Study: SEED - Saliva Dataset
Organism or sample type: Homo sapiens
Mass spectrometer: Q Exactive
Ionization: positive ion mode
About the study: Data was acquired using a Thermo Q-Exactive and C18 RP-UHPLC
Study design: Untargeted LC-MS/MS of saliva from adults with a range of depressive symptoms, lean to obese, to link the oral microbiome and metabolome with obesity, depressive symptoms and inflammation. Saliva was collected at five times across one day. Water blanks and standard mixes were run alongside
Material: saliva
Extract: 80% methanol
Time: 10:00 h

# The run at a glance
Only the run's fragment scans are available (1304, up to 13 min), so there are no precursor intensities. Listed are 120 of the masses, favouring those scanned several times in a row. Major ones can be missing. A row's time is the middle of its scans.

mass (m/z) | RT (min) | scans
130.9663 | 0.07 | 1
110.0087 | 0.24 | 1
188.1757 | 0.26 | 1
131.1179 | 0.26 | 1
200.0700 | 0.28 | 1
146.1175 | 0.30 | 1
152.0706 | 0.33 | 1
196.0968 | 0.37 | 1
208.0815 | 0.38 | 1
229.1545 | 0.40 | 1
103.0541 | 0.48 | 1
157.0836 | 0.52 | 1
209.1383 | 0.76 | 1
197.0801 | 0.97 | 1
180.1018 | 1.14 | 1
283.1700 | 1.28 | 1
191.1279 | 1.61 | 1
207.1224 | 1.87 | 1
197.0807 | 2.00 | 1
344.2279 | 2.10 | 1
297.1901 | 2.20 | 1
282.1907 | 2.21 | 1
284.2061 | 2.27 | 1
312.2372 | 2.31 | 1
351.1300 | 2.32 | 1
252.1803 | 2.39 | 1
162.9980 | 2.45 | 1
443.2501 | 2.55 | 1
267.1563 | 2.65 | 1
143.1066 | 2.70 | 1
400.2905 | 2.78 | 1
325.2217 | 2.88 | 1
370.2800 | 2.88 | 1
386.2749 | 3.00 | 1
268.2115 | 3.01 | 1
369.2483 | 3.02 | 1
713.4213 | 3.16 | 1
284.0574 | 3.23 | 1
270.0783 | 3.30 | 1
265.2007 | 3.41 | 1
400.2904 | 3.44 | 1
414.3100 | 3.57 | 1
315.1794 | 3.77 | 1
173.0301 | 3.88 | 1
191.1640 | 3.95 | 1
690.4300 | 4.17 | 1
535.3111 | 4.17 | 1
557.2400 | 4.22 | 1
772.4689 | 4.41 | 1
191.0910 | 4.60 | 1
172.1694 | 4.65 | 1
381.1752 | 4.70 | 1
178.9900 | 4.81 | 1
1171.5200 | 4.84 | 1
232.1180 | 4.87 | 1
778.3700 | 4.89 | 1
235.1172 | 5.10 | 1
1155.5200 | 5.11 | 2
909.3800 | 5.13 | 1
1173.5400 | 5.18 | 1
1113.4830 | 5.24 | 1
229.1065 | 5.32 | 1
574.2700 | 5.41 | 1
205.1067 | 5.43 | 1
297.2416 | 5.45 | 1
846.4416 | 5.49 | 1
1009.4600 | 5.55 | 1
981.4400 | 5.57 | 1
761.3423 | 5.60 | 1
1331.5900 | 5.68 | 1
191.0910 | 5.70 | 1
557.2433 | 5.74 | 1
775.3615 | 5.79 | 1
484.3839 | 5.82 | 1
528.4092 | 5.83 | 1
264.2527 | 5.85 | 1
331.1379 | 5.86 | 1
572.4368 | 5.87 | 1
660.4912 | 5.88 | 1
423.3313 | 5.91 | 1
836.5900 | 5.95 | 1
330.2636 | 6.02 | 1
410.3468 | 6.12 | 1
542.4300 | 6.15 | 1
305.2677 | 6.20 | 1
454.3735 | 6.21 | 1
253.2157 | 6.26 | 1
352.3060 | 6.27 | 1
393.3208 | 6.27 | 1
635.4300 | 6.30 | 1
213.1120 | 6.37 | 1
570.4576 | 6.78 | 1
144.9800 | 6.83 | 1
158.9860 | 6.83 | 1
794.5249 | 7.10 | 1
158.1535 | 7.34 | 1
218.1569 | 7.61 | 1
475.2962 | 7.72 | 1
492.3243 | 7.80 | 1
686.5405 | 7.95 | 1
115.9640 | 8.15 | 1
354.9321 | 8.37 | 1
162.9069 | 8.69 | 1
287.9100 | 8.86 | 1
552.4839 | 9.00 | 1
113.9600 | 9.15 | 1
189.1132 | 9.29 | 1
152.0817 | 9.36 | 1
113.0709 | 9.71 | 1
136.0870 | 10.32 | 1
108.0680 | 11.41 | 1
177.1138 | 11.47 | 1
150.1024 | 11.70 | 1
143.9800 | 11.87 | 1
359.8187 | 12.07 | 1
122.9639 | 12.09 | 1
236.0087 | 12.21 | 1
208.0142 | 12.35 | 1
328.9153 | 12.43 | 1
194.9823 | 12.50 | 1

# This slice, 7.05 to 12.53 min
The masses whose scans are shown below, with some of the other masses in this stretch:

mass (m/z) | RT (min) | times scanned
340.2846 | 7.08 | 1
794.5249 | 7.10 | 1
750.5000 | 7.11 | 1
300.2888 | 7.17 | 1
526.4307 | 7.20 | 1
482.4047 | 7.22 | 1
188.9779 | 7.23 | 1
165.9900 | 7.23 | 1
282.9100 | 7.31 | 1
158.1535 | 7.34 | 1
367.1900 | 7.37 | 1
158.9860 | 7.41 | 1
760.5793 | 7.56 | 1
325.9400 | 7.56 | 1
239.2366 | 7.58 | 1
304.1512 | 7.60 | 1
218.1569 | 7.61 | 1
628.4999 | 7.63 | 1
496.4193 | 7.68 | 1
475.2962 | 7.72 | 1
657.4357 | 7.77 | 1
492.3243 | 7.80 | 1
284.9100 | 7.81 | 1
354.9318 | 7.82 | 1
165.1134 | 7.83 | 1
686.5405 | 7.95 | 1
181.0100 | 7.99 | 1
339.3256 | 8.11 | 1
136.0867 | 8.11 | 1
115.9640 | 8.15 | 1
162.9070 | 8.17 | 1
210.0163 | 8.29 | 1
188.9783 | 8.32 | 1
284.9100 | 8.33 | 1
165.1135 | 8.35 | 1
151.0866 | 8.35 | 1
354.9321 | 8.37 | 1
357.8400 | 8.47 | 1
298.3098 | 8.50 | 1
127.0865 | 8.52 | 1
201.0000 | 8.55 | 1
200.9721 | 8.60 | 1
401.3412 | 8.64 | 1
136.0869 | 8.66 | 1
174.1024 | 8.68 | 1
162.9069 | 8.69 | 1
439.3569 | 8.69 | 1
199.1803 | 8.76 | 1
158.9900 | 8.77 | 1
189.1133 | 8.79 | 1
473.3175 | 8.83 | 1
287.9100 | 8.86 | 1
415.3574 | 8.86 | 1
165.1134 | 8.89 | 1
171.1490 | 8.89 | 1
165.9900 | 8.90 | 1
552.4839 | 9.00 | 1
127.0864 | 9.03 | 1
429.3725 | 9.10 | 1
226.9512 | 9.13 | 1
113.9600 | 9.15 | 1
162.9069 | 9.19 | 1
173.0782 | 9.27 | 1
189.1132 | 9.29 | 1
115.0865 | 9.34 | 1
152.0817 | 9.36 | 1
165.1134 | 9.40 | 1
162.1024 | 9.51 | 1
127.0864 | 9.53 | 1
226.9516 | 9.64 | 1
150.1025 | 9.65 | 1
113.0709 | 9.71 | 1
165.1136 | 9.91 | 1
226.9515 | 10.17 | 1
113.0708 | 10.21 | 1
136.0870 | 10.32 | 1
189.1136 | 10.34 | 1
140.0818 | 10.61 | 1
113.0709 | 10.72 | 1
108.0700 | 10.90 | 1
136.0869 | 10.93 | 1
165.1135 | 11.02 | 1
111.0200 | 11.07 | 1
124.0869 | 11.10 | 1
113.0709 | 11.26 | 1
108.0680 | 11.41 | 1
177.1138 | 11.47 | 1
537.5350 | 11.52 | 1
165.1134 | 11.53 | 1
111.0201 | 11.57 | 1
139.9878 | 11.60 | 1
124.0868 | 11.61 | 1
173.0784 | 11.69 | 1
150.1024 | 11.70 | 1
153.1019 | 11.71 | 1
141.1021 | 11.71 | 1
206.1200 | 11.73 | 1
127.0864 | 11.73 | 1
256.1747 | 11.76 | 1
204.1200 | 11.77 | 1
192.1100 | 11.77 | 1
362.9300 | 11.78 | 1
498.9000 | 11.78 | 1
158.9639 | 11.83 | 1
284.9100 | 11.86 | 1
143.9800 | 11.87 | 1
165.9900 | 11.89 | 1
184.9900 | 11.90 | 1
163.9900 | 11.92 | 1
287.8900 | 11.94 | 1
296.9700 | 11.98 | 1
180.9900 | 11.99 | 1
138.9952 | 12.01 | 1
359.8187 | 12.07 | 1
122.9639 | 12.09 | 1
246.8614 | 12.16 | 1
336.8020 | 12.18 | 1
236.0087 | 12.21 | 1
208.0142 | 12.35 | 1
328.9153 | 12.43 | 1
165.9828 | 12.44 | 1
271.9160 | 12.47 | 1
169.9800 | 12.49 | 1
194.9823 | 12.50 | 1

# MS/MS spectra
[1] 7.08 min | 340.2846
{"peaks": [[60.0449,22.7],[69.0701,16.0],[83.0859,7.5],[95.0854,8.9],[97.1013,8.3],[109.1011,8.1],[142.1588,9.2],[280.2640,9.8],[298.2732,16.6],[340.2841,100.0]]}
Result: Ion formula C20H38NO3+; adduct and structure open. Confidence 1.00.
Annotated peaks: 60.0449 = C2H6NO+; 69.0701 = C5H9+; 83.0859 = C6H11+; 95.0854 = C7H11+; 97.1013 = C7H13+; 109.1011 = C8H13+; 142.1588 = C9H20N+; 280.2640 = C18H34NO+ (C2H4O2 lost); 298.2732 = C18H36NO2+ (C2H2O lost); 340.2841 = precursor

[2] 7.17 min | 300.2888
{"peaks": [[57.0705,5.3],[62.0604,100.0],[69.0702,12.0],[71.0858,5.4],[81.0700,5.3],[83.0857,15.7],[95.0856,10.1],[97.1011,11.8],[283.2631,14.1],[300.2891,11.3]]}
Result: Neutral formula C18H37NO2 ([M+H]+); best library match Palmitoylethanolamide, SMILES C(CCC)CCCCCCCCCCCC(=O)NCCO. Chain isomers are possible.
Annotated peaks: 57.0705 = C4H9+; 62.0604 = C2H8NO+; 69.0702 = C5H9+; 71.0858 = C5H11+; 81.0700 = C6H9+; 83.0857 = C6H11+; 95.0856 = C7H11+; 97.1011 = C7H13+; 283.2631 = C18H35O2+ (NH3 lost); 300.2891 = precursor

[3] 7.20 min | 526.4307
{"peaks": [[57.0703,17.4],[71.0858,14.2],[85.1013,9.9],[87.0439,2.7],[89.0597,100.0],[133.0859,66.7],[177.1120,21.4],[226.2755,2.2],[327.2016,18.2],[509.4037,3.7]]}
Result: Ion C27H60NO8+, likely [M+NH4]+ of C27H56O8; structure open. Confidence 0.96.
Possible structures for C27H56O8 [M+NH4]+ (probability): CCCCCCCCCCCCCOCCOCCOCCOCCOCCOCCOCCO 0.19; CCCCCCCCCCCC(C)OCCOCCOCCOCCOCCOCCOCCO (in silico) 0.10; other 0.71
Annotated peaks: 57.0703 = C4H9+; 71.0858 = C5H11+; 85.1013 = C6H13+; 327.2016 = C14H31O8+

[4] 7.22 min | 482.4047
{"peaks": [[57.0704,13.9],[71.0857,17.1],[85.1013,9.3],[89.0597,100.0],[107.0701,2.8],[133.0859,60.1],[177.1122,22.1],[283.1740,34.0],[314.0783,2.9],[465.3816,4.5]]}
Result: Ion C25H56NO7+, likely [M+NH4]+ of C25H52O7; structure open. Confidence 0.91.
Possible structures for C25H52O7 [M+NH4]+ (probability): CCCCCCCCCCCCCOCCOCCOCCOCCOCCOCCO 0.28; CCCCCCCCCCCC(C)OCCOCCOCCOCCOCCOCCO (in silico) 0.06; other 0.66
Annotated peaks: 57.0704 = C4H9+; 71.0857 = C5H11+; 85.1013 = C6H13+; 283.1740 = C12H27O7+

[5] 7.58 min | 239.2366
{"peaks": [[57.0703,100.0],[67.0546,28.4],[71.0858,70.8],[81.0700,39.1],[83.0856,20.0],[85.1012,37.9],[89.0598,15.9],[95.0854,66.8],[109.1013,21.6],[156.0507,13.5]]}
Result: Ion formula C16H31O+; adduct and structure open. Confidence 1.00. Class: Fatty Acyls.
Annotated peaks: 57.0703 = C4H9+; 67.0546 = C5H7+; 71.0858 = C5H11+; 81.0700 = C6H9+; 83.0856 = C6H11+; 85.1012 = C6H13+; 95.0854 = C7H11+; 109.1013 = C8H13+

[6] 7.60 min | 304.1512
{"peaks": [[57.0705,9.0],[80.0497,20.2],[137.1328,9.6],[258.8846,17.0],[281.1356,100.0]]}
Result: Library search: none. Formula: undetermined. Fragments with one fitting formula: 137.1328 C10H17+, 80.0497 C5H6N+, 57.0705 C4H9+.

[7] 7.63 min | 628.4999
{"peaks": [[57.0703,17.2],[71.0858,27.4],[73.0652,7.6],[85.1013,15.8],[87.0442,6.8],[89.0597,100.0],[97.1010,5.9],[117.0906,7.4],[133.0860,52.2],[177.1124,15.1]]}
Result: Ion C32H70NO10+, likely [M+NH4]+ of C32H66O10; structure open. Confidence 0.96. Class: Organooxygen compounds.
Possible structures for C32H66O10 [M+NH4]+ (probability): CCCCCCCCCCCCCCOCCOCCOCCOCCOCCOCCOCCOCCOCCO 0.50; other 0.50
Annotated peaks: 57.0703 = C4H9+; 71.0858 = C5H11+; 73.0652 = C4H9O+; 85.1013 = C6H13+; 87.0442 = C4H7O2+; 89.0597 = C4H9O2+; 97.1010 = C7H13+; 117.0906 = C6H13O2+; 133.0860 = C6H13O3+; 177.1124 = C8H17O4+

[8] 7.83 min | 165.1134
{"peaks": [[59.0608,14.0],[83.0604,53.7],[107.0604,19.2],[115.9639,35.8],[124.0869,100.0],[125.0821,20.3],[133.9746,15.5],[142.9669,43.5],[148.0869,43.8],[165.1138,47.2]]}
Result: Ion formula C8H13N4+; adduct and structure open. Confidence 1.00.
Annotated peaks: 59.0608 = C2H7N2+; 83.0604 = C4H7N2+ (C4H6N2 lost); 107.0604 = C6H7N2+ (C2H6N2 lost); 124.0869 = C6H10N3+ (C2H3N lost); 125.0821 = C5H9N4+ (C3H4 lost); 148.0869 = C8H10N3+ (NH3 lost); 165.1138 = precursor

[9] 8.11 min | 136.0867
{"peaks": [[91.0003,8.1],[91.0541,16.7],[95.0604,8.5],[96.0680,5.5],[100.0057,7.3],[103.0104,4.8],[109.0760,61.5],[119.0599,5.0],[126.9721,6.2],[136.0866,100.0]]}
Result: Ion formula C7H10N3+; adduct and structure open. Confidence 1.00.
Annotated peaks: 95.0604 = C5H7N2+ (C2H3N lost); 109.0760 = C6H9N2+ (HCN lost); 119.0599 = C7H7N2+ (NH3 lost); 136.0866 = precursor

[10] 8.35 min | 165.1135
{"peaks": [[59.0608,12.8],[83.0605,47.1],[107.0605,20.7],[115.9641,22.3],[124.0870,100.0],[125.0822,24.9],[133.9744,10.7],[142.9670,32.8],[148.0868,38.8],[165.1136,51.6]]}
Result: Ion formula C8H13N4+; adduct and structure open. Confidence 1.00.
Annotated peaks: 59.0608 = C2H7N2+; 83.0605 = C4H7N2+ (C4H6N2 lost); 107.0605 = C6H7N2+ (C2H6N2 lost); 124.0870 = C6H10N3+ (C2H3N lost); 125.0822 = C5H9N4+ (C3H4 lost); 148.0868 = C8H10N3+ (NH3 lost); 165.1136 = precursor

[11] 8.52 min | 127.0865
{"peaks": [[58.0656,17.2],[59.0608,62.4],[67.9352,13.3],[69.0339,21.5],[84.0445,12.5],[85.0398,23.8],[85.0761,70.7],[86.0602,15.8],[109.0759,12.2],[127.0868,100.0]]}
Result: Ion formula C6H11N2O+; adduct and structure open. Confidence 1.00.
Annotated peaks: 58.0656 = C3H8N+ (C3H3NO lost); 59.0608 = C2H7N2+ (C4H4O lost); 69.0339 = C4H5O+ (C2H6N2 lost); 84.0445 = C4H6NO+ (C2H5N lost); 85.0398 = C3H5N2O+ (C3H6 lost); 85.0761 = C4H9N2+ (C2H2O lost); 86.0602 = C4H8NO+ (C2H3N lost); 109.0759 = C6H9N2+ (H2O lost); 127.0868 = precursor

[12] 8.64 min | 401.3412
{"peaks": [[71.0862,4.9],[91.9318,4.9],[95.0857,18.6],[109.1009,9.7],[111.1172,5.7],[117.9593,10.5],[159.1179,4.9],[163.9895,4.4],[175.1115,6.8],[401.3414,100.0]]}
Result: Ion formula C27H45O2+; adduct and structure open. Confidence 0.95. Class: Steroids and steroid derivatives.
Possible structures for C27H44O2 [M+H]+ (probability): CC(C)CCCC(C)C1CCC2C3CCC45OC4C(=O)CCC5(C)C3CCC12C 0.20; CC(C)CCCC(C)C1CCC2C3CC=C4CC(O)CC(=O)C4(C)C3CCC12C 0.11; 7-Oxocholesterol, CC(C)CCCC(C)C1CCC2C3C(=O)C=C4CC(O)CCC4(C)C3CCC12C 0.10; CC(C)CCCC(C)C1CCC2C3CCC4CC(=O)C(=O)CC4(C)C3CCC12C 0.05; CC(C)CCCC(C)C1CCC2C3CC=C4CC(O)C(=O)CC4(C)C3CCC12C 0.04; other 0.50
Annotated peaks: 71.0862 = C5H11+; 95.0857 = C7H11+; 109.1009 = C8H13+; 111.1172 = C8H15+; 175.1115 = C12H15O+; 401.3414 = precursor

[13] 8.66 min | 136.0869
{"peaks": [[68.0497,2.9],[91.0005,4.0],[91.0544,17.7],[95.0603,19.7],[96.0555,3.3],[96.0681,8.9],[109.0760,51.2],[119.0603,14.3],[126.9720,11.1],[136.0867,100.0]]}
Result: Ion formula C7H10N3+; adduct and structure open. Confidence 1.00.
Annotated peaks: 68.0497 = C4H6N+ (C3H4N2 lost); 95.0603 = C5H7N2+ (C2H3N lost); 96.0555 = C4H6N3+ (C3H4 lost); 109.0760 = C6H9N2+ (HCN lost); 119.0603 = C7H7N2+ (NH3 lost); 136.0867 = precursor

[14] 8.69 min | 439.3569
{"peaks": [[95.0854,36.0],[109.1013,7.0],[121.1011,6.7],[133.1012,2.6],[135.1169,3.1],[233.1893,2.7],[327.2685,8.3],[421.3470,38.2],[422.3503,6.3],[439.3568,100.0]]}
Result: Ion formula C30H47O2+; adduct and structure open. Confidence 1.00.
Annotated peaks: 95.0854 = C7H11+; 109.1013 = C8H13+; 121.1011 = C9H13+; 133.1012 = C10H13+; 135.1169 = C10H15+; 233.1893 = C16H25O+; 327.2685 = C23H35O+; 421.3470 = C30H45O+ (H2O lost); 439.3568 = precursor

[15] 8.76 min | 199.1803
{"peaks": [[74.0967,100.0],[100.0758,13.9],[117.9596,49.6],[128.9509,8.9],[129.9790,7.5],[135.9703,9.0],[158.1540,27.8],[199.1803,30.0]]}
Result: Ion C11H23N2O+, likely [M+H]+ of C11H22N2O; structure open. Confidence 0.99. Class: Organic carbonic acids and derivatives.
Possible structures for C11H22N2O [M+H]+ (probability): 3-cyclohexyl-1,1-diethylurea, CCN(CC)C(=O)NC1CCCCC1 0.35; other 0.65
Annotated peaks: 74.0967 = C4H12N+; 100.0758 = C5H10NO+ (C6H13N lost); 158.1540 = C9H20NO+ (C2H3N lost); 199.1803 = precursor

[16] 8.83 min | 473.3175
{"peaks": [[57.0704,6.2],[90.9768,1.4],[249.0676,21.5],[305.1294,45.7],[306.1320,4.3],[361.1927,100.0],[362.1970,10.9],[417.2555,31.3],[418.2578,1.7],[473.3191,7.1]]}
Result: Ion C29H46O3P+, likely [M+H]+ of C29H45O3P; structure open. Confidence 0.94. Class: Benzene and substituted derivatives.
Possible structures for C29H45O3P [M+H]+ (probability): CC(C)(C)c1ccc(OP(C)(=O)Oc2ccc(C(C)(C)C)cc2C(C)(C)C)c(C(C)(C)C)c1 0.25; bis(2,4-ditert-butylphenyl) methyl phosphite, COP(Oc1ccc(C(C)(C)C)cc1C(C)(C)C)Oc1ccc(C(C)(C)C)cc1C(C)(C)C 0.14; Cc1cc(C(C)(C)C)c(OP(O)Oc2ccc(C(C)(C)C)cc2C(C)(C)C)c(C(C)(C)C)c1 0.11; other 0.50
Annotated peaks: 57.0704 = C4H9+; 249.0676 = C13H14O3P+; 305.1294 = C17H22O3P+; 361.1927 = C21H30O3P+; 417.2555 = C25H38O3P+ (C4H8 lost); 473.3191 = precursor

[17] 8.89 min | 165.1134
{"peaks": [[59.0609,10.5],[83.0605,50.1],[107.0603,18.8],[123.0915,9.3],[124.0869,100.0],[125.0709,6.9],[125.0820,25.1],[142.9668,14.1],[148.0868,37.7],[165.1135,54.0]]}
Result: Ion formula C8H13N4+; adduct and structure open. Confidence 1.00.
Annotated peaks: 59.0609 = C2H7N2+; 83.0605 = C4H7N2+ (C4H6N2 lost); 107.0603 = C6H7N2+ (C2H6N2 lost); 123.0915 = C7H11N2+ (CH2N2 lost); 124.0869 = C6H10N3+ (C2H3N lost); 125.0820 = C5H9N4+ (C3H4 lost); 148.0868 = C8H10N3+ (NH3 lost); 165.1135 = precursor

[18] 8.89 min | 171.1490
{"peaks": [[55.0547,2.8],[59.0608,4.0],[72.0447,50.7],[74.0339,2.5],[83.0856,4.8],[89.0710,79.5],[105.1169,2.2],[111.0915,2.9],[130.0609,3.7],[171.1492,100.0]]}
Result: Ion C9H19N2O+, likely [M+H]+ of C9H18N2O; structure open. Confidence 0.90.
Possible structures for C9H18N2O [M+H]+ (probability): 3-Cyclohexyl-1,1-dimethylurea, CN(C)C(=O)NC1CCCCC1 0.23; other 0.77
Annotated peaks: 59.0608 = C2H7N2+; 72.0447 = C3H6NO+ (C6H13N lost); 83.0856 = C6H11+ (C3H8N2O lost); 89.0710 = C3H9N2O+ (C6H10 lost); 171.1492 = precursor

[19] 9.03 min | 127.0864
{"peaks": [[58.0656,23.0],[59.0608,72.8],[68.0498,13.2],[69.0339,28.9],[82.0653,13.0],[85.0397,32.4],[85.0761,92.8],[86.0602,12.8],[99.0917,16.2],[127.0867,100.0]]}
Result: Ion formula C6H11N2O+; adduct and structure open. Confidence 1.00.
Annotated peaks: 58.0656 = C3H8N+ (C3H3NO lost); 59.0608 = C2H7N2+ (C4H4O lost); 68.0498 = C4H6N+ (C2H5NO lost); 69.0339 = C4H5O+ (C2H6N2 lost); 82.0653 = C5H8N+ (CH3NO lost); 85.0397 = C3H5N2O+ (C3H6 lost); 85.0761 = C4H9N2+ (C2H2O lost); 86.0602 = C4H8NO+ (C2H3N lost); 99.0917 = C5H11N2+ (CO lost); 127.0867 = precursor

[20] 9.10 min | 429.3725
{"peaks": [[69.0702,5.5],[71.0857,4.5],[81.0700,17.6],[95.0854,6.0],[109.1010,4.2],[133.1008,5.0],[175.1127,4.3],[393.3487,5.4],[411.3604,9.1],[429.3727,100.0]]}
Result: Ion C29H49O2+, likely [M+H]+ of C29H48O2; structure open. Confidence 0.92. Class: Steroids and steroid derivatives.
Possible structures for C29H48O2 [M+H]+ (probability): CCC(CCC(C)C1CCC2C3C(=O)C=C4CC(O)CCC4(C)C3CCC12C)C(C)C 0.46; Stigmastane-3,6-dione, CCC(CCC(C)C1CCC2C3CC(=O)C4CC(=O)CCC4(C)C3CCC12C)C(C)C 0.08; CCC(CCC(C)C1CCC2C3C(C=O)=C4CC(O)CCC4(C)C3CCC12C)C(C)C 0.04; CCC(CCC(C)C1CCC2C3C(=O)C(=O)C4CCCCC4(C)C3CCC12C)C(C)C 0.03; other 0.39
Annotated peaks: 69.0702 = C5H9+; 71.0857 = C5H11+; 81.0700 = C6H9+; 95.0854 = C7H11+; 109.1010 = C8H13+; 133.1008 = C10H13+; 175.1127 = C12H15O+; 411.3604 = C29H47O+ (H2O lost); 429.3727 = precursor

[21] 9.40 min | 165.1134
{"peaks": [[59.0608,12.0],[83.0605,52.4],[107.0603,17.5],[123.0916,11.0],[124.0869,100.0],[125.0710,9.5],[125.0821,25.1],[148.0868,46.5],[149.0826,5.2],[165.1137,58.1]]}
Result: Ion formula C8H13N4+; adduct and structure open. Confidence 1.00.
Annotated peaks: 59.0608 = C2H7N2+; 83.0605 = C4H7N2+ (C4H6N2 lost); 107.0603 = C6H7N2+ (C2H6N2 lost); 123.0916 = C7H11N2+ (CH2N2 lost); 124.0869 = C6H10N3+ (C2H3N lost); 125.0821 = C5H9N4+ (C3H4 lost); 148.0868 = C8H10N3+ (NH3 lost); 149.0826 = C7H9N4+ (CH4 lost); 165.1137 = precursor

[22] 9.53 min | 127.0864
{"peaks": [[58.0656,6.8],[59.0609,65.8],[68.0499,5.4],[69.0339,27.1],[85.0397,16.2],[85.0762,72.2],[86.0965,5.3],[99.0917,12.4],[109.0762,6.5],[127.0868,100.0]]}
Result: Ion formula C6H11N2O+; adduct and structure open. Confidence 1.00.
Annotated peaks: 58.0656 = C3H8N+ (C3H3NO lost); 59.0609 = C2H7N2+ (C4H4O lost); 68.0499 = C4H6N+ (C2H5NO lost); 69.0339 = C4H5O+ (C2H6N2 lost); 85.0397 = C3H5N2O+ (C3H6 lost); 85.0762 = C4H9N2+ (C2H2O lost); 99.0917 = C5H11N2+ (CO lost); 109.0762 = C6H9N2+ (H2O lost); 127.0868 = precursor

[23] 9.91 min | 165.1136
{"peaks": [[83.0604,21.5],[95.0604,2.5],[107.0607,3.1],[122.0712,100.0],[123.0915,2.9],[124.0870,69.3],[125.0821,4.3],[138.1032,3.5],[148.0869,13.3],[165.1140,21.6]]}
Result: Ion formula C8H13N4+; adduct and structure open. Confidence 1.00.
Annotated peaks: 83.0604 = C4H7N2+ (C4H6N2 lost); 122.0712 = C6H8N3+ (C2H5N lost); 124.0870 = C6H10N3+ (C2H3N lost); 125.0821 = C5H9N4+ (C3H4 lost); 148.0869 = C8H10N3+ (NH3 lost); 165.1140 = precursor

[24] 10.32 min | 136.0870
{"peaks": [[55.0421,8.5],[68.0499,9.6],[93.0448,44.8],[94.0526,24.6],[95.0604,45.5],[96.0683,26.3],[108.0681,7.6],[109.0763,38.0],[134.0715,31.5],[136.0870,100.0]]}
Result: Ion formula C7H10N3+; adduct and structure open. Confidence 1.00.
Annotated peaks: 68.0499 = C4H6N+ (C3H4N2 lost); 93.0448 = C5H5N2+ (C2H5N lost); 94.0526 = C5H6N2+•; 95.0604 = C5H7N2+ (C2H3N lost); 108.0681 = C6H8N2+•; 109.0763 = C6H9N2+ (HCN lost); 136.0870 = precursor

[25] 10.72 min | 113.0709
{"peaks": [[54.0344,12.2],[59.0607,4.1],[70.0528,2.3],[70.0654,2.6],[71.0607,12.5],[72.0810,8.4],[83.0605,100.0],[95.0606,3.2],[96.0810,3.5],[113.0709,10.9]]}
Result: Ion formula C5H9N2O+; adduct and structure open. Confidence 1.00.
Possible structures for C5H8N2O [M+H]+ (probability): 2H-pyrimidin-1-ylmethanol, OCN1C=CC=NC1 0.24; N#CCCN1COC1 (in silico) 0.03; other 0.73
Annotated peaks: 54.0344 = C3H4N+ (C2H5NO lost); 59.0607 = C2H7N2+ (C3H2O lost); 71.0607 = C3H7N2+ (C2H2O lost); 83.0605 = C4H7N2+ (CH2O lost); 113.0709 = precursor

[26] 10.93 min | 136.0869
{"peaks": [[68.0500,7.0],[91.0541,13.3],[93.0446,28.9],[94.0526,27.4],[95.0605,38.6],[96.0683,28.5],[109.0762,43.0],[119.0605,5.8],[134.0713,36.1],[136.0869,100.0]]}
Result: Ion formula C7H10N3+; adduct and structure open. Confidence 1.00.
Annotated peaks: 68.0500 = C4H6N+ (C3H4N2 lost); 93.0446 = C5H5N2+ (C2H5N lost); 94.0526 = C5H6N2+•; 95.0605 = C5H7N2+ (C2H3N lost); 109.0762 = C6H9N2+ (HCN lost); 119.0605 = C7H7N2+ (NH3 lost); 136.0869 = precursor

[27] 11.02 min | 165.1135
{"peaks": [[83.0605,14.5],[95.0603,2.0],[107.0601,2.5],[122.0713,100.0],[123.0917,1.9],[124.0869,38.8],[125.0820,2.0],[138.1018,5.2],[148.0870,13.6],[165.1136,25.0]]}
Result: Ion formula C8H13N4+; adduct and structure open. Confidence 1.00.
Annotated peaks: 83.0605 = C4H7N2+ (C4H6N2 lost); 122.0713 = C6H8N3+ (C2H5N lost); 124.0869 = C6H10N3+ (C2H3N lost); 138.1018 = C7H12N3+ (HCN lost); 148.0870 = C8H10N3+ (NH3 lost); 165.1136 = precursor

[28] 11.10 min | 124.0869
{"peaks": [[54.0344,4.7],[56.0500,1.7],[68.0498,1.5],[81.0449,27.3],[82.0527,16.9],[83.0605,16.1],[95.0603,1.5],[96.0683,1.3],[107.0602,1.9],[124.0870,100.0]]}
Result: Ion formula C6H10N3+; adduct and structure open. Confidence 1.00.
Annotated peaks: 54.0344 = C3H4N+ (C3H6N2 lost); 56.0500 = C3H6N+ (C3H4N2 lost); 68.0498 = C4H6N+ (C2H4N2 lost); 81.0449 = C4H5N2+ (C2H5N lost); 83.0605 = C4H7N2+ (C2H3N lost); 95.0603 = C5H7N2+ (CH3N lost); 107.0602 = C6H7N2+ (NH3 lost); 124.0870 = precursor

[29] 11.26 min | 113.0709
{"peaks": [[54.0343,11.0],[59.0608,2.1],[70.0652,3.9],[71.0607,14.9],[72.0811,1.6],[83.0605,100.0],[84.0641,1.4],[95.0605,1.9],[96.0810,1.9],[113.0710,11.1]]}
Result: Ion formula C5H9N2O+; adduct and structure open. Confidence 1.00.
Possible structures for C5H8N2O [M+H]+ (probability): 2H-pyrimidin-1-ylmethanol, OCN1C=CC=NC1 0.24; N#CCCN1COC1 (in silico) 0.03; other 0.73
Annotated peaks: 54.0343 = C3H4N+ (C2H5NO lost); 71.0607 = C3H7N2+ (C2H2O lost); 83.0605 = C4H7N2+ (CH2O lost); 113.0710 = precursor

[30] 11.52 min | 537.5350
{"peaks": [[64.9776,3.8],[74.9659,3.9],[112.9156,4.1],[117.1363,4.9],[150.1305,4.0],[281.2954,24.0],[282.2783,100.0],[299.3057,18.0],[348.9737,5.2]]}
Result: Likely N-[2-(hexadecanoylamino)ethyl]hexadecanamide, CCCCCCCCCCCCCCCC(=O)NCCNC(=O)CCCCCCCCCCCCCCC or a close isomer (C34H68N2O2, [M+H]+). Confidence 0.72.
Annotated peaks: 281.2954 = C18H37N2+; 282.2783 = C18H36NO+; 299.3057 = C18H39N2O+

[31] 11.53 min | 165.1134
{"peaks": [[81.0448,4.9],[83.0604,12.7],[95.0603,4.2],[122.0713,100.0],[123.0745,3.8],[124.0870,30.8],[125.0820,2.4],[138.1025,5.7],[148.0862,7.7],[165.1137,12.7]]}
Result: Ion formula C8H13N4+; adduct and structure open. Confidence 1.00.
Annotated peaks: 81.0448 = C4H5N2+ (C4H8N2 lost); 83.0604 = C4H7N2+ (C4H6N2 lost); 95.0603 = C5H7N2+ (C3H6N2 lost); 122.0713 = C6H8N3+ (C2H5N lost); 124.0870 = C6H10N3+ (C2H3N lost); 138.1025 = C7H12N3+ (HCN lost); 148.0862 = C8H10N3+ (NH3 lost); 165.1137 = precursor

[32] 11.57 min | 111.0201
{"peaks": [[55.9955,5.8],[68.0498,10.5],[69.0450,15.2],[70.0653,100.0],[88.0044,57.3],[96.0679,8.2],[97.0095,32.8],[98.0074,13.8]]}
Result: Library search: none. Formula: undetermined.

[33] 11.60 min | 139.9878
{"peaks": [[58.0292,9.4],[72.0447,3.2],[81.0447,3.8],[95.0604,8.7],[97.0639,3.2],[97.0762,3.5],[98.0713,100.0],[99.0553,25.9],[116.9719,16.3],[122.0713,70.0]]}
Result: Reads as inorganic or metal-containing ion. This scan alone may not settle the call. Confidence 0.78.

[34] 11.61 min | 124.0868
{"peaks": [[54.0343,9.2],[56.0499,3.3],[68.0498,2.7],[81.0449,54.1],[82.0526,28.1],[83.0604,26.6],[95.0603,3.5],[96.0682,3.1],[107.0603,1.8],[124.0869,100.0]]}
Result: Ion formula C6H10N3+; adduct and structure open. Confidence 1.00.
Annotated peaks: 54.0343 = C3H4N+ (C3H6N2 lost); 56.0499 = C3H6N+ (C3H4N2 lost); 68.0498 = C4H6N+ (C2H4N2 lost); 81.0449 = C4H5N2+ (C2H5N lost); 83.0604 = C4H7N2+ (C2H3N lost); 95.0603 = C5H7N2+ (CH3N lost); 124.0869 = precursor

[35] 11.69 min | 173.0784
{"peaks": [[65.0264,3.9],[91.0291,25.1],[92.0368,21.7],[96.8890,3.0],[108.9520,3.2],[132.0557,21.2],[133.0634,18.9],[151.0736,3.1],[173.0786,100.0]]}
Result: Ion formula C6H14NaO4+; adduct and structure open. Another ion of the same compound would help confirm this.

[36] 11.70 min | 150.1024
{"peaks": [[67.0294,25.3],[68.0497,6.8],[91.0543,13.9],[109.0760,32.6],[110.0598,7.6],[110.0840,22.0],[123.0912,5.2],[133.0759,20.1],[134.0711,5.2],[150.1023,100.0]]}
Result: Ion formula C8H12N3+; adduct and structure open. Confidence 0.99.
Annotated peaks: 67.0294 = C3H3N2+ (C5H9N lost); 68.0497 = C4H6N+ (C4H6N2 lost); 91.0543 = C7H7+ (CH5N3 lost); 109.0760 = C6H9N2+ (C2H3N lost); 123.0912 = C7H11N2+ (HCN lost); 133.0759 = C8H9N2+ (NH3 lost); 134.0711 = C7H8N3+ (CH4 lost); 150.1023 = precursor

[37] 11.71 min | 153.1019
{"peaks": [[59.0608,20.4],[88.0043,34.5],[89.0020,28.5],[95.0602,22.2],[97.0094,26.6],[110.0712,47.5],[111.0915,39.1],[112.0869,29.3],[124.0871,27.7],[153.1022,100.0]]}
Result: Best ion formula, uncertain: C8H13N2O+.

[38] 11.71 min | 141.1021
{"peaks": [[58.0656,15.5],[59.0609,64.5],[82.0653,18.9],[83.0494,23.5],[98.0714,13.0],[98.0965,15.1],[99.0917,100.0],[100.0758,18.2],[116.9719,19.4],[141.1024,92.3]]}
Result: Ion C7H13N2O+, likely [M+H]+ of C7H12N2O; structure open. Confidence 0.82.
Annotated peaks: 58.0656 = C3H8N+ (C4H5NO lost); 59.0609 = C2H7N2+ (C5H6O lost); 82.0653 = C5H8N+ (C2H5NO lost); 83.0494 = C5H7O+ (C2H6N2 lost); 98.0965 = C6H12N+ (HNCO lost); 99.0917 = C5H11N2+ (C2H2O lost); 100.0758 = C5H10NO+ (C2H3N lost); 141.1024 = precursor

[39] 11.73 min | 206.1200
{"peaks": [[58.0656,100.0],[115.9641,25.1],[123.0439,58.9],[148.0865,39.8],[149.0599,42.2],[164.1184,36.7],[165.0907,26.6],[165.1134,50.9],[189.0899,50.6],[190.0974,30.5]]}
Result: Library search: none. Formula: undetermined. Fragments with one fitting formula: 58.0656 C3H8N+.

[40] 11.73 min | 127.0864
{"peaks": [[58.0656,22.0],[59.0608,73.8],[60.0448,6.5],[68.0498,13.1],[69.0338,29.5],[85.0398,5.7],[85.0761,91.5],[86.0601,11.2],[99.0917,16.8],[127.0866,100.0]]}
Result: Ion formula C6H11N2O+; adduct and structure open. Confidence 1.00.
Annotated peaks: 58.0656 = C3H8N+ (C3H3NO lost); 59.0608 = C2H7N2+ (C4H4O lost); 60.0448 = C2H6NO+ (C4H5N lost); 68.0498 = C4H6N+ (C2H5NO lost); 69.0338 = C4H5O+ (C2H6N2 lost); 85.0398 = C3H5N2O+ (C3H6 lost); 85.0761 = C4H9N2+ (C2H2O lost); 86.0601 = C4H8NO+ (C2H3N lost); 99.0917 = C5H11N2+ (CO lost); 127.0866 = precursor

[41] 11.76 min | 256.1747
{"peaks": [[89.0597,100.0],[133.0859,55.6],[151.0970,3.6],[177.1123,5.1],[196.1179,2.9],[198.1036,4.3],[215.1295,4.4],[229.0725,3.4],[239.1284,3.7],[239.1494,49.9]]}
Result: Likely pentaethylene glycol, OCCOCCOCCOCCOCCO or a close isomer (C10H22O6, [M+NH4]+). Confidence 0.74.
Possible structures for C10H22O6 [M+NH4]+ (probability): pentaethylene glycol, OCCOCCOCCOCCOCCO 0.45; other 0.55
Annotated peaks: 89.0597 = C4H9O2+; 133.0859 = C6H13O3+; 177.1123 = C8H17O4+; 239.1494 = C10H23O6+ (NH3 lost)

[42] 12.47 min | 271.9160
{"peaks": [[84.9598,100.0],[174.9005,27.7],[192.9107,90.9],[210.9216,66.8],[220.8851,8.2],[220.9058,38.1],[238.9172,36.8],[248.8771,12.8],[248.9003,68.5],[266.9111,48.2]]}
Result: Reads as inorganic or metal-containing ion. Confidence 0.80.

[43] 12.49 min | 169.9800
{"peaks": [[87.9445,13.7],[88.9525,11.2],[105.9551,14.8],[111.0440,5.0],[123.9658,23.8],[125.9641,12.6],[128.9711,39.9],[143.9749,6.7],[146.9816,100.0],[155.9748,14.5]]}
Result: Reads as inorganic or metal-containing ion. Confidence 0.80.

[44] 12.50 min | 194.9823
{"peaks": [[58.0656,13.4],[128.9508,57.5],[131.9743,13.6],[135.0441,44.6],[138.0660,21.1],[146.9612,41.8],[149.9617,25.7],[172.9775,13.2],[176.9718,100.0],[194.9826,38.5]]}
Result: Reads as inorganic or metal-containing ion. Confidence 0.80.

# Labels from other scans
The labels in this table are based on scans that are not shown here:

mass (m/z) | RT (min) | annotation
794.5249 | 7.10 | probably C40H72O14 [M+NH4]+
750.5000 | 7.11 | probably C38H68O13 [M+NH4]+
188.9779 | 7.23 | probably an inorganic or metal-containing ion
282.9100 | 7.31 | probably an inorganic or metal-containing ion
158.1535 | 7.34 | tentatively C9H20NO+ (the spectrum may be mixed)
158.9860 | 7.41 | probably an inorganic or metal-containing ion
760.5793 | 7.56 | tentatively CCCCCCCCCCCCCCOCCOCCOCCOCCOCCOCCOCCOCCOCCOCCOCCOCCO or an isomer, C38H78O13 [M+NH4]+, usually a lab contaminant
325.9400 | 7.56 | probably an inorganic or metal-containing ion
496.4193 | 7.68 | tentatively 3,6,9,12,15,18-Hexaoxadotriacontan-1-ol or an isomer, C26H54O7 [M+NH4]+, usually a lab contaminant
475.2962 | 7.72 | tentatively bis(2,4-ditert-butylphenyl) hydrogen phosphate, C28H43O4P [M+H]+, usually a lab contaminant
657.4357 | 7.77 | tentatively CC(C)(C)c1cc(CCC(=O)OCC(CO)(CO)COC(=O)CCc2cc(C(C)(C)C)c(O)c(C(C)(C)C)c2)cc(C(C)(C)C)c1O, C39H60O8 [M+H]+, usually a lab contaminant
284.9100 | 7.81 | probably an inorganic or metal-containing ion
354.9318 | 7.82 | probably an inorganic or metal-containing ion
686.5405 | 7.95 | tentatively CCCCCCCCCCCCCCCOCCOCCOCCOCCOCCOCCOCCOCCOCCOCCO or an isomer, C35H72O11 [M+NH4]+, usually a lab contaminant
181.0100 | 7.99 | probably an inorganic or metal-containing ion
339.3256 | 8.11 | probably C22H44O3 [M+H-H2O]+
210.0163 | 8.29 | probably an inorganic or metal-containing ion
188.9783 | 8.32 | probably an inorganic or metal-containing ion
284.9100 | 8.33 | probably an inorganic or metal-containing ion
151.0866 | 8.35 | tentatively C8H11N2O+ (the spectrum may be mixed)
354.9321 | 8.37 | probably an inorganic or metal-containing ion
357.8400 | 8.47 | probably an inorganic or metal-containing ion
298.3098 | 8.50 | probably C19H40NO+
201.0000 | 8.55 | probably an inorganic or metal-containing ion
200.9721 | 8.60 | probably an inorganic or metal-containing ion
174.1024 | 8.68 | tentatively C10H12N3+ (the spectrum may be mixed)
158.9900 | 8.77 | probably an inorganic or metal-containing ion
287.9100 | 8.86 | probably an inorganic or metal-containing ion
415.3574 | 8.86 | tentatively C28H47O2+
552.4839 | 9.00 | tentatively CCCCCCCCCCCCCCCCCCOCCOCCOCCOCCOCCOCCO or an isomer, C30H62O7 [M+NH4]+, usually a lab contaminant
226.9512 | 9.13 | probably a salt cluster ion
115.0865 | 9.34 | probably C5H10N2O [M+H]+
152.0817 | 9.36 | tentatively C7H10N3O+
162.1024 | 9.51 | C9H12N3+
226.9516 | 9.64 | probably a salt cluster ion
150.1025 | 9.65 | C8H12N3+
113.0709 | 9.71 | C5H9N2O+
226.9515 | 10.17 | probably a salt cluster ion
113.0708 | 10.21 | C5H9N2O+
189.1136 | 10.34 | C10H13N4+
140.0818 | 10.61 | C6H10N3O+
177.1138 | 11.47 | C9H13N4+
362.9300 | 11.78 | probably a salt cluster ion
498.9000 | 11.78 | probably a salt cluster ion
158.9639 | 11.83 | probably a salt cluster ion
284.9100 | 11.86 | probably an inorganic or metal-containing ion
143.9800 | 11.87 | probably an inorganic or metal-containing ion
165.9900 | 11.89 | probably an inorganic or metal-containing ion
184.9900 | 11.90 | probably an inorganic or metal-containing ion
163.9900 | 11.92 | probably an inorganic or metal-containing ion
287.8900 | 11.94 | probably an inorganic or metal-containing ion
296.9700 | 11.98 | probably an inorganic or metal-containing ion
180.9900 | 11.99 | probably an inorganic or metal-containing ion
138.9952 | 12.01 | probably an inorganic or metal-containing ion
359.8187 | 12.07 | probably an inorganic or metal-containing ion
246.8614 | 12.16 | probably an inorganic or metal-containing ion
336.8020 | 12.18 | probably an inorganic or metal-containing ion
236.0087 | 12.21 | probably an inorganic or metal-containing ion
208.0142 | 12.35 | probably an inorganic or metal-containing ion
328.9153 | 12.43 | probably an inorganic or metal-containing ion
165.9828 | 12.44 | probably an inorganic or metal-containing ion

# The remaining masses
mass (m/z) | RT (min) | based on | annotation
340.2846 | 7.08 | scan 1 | C20H38NO3+
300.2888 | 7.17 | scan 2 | putatively Palmitoylethanolamide or an isomer, C18H37NO2 [M+H]+
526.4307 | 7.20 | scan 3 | probably C27H56O8 [M+NH4]+
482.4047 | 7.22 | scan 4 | probably C25H52O7 [M+NH4]+
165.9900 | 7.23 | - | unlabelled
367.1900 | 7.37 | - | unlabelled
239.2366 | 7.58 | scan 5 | C16H31O+
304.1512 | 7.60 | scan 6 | unlabelled
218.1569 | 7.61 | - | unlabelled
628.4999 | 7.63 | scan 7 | probably C32H66O10 [M+NH4]+
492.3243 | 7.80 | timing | probably [M+NH4]+ of the molecule that gives 475.2962 (C28H43O4P), usually a lab contaminant
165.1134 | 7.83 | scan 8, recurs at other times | C8H13N4+ (perhaps background, or a peak's tail)
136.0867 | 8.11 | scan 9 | C7H10N3+
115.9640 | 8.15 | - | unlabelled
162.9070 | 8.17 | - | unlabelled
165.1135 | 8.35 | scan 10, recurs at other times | C8H13N4+ (perhaps background, or a peak's tail)
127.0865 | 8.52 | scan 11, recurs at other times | C6H11N2O+ (perhaps background, or a peak's tail)
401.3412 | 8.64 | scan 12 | C27H45O2+
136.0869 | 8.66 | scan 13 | C7H10N3+
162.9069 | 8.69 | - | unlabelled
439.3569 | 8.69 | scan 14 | C30H47O2+
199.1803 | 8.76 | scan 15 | probably C11H22N2O [M+H]+
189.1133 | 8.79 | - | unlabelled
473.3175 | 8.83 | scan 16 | probably C29H45O3P [M+H]+
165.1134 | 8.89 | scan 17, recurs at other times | C8H13N4+ (perhaps background, or a peak's tail)
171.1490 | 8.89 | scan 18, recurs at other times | probably C9H18N2O [M+H]+ (perhaps background, or a peak's tail)
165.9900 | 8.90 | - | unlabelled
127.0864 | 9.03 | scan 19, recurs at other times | C6H11N2O+ (perhaps background, or a peak's tail)
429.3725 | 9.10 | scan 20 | probably C29H48O2 [M+H]+
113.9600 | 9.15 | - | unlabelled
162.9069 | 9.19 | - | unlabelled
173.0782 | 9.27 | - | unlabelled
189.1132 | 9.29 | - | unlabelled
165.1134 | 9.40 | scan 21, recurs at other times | C8H13N4+ (perhaps background, or a peak's tail)
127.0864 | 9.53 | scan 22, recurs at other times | C6H11N2O+ (perhaps background, or a peak's tail)
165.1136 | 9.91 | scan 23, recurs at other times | C8H13N4+ (perhaps background, or a peak's tail)
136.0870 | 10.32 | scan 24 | C7H10N3+
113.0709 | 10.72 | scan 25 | C5H9N2O+
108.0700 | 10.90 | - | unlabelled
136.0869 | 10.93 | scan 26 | C7H10N3+
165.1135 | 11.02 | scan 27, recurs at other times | C8H13N4+ (perhaps background, or a peak's tail)
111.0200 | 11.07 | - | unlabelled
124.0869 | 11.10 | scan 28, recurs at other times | C6H10N3+ (perhaps background, or a peak's tail)
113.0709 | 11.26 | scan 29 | C5H9N2O+
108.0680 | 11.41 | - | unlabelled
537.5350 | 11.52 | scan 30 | likely N-[2-(hexadecanoylamino)ethyl]hexadecanamide or an isomer, C34H68N2O2 [M+H]+, usually a lab contaminant
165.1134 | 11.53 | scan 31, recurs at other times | C8H13N4+ (perhaps background, or a peak's tail)
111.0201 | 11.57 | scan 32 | unlabelled
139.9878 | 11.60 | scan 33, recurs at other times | probably an inorganic or metal-containing ion (perhaps background, or a peak's tail)
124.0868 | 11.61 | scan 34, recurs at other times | C6H10N3+ (perhaps background, or a peak's tail)
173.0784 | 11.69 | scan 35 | probably C6H14NaO4+
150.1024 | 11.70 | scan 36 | C8H12N3+
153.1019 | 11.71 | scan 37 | tentatively C8H13N2O+
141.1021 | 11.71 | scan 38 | probably C7H12N2O [M+H]+
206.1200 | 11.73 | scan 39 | unlabelled
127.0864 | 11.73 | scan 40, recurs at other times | C6H11N2O+ (perhaps background, or a peak's tail)
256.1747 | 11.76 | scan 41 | likely pentaethylene glycol or an isomer, C10H22O6 [M+NH4]+, usually a lab contaminant
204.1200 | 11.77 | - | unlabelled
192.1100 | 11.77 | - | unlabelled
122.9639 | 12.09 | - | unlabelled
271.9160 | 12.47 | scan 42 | probably an inorganic or metal-containing ion
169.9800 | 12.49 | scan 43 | probably an inorganic or metal-containing ion
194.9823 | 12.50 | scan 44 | probably an inorganic or metal-containing ion

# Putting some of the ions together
- At 7.72 min, 2 masses probably come from one molecule, tentatively bis(2,4-ditert-butylphenyl) hydrogen phosphate (C28H43O4P), usually a lab contaminant: 475.2962 [M+H]+ and 492.3243 [M+NH4]+.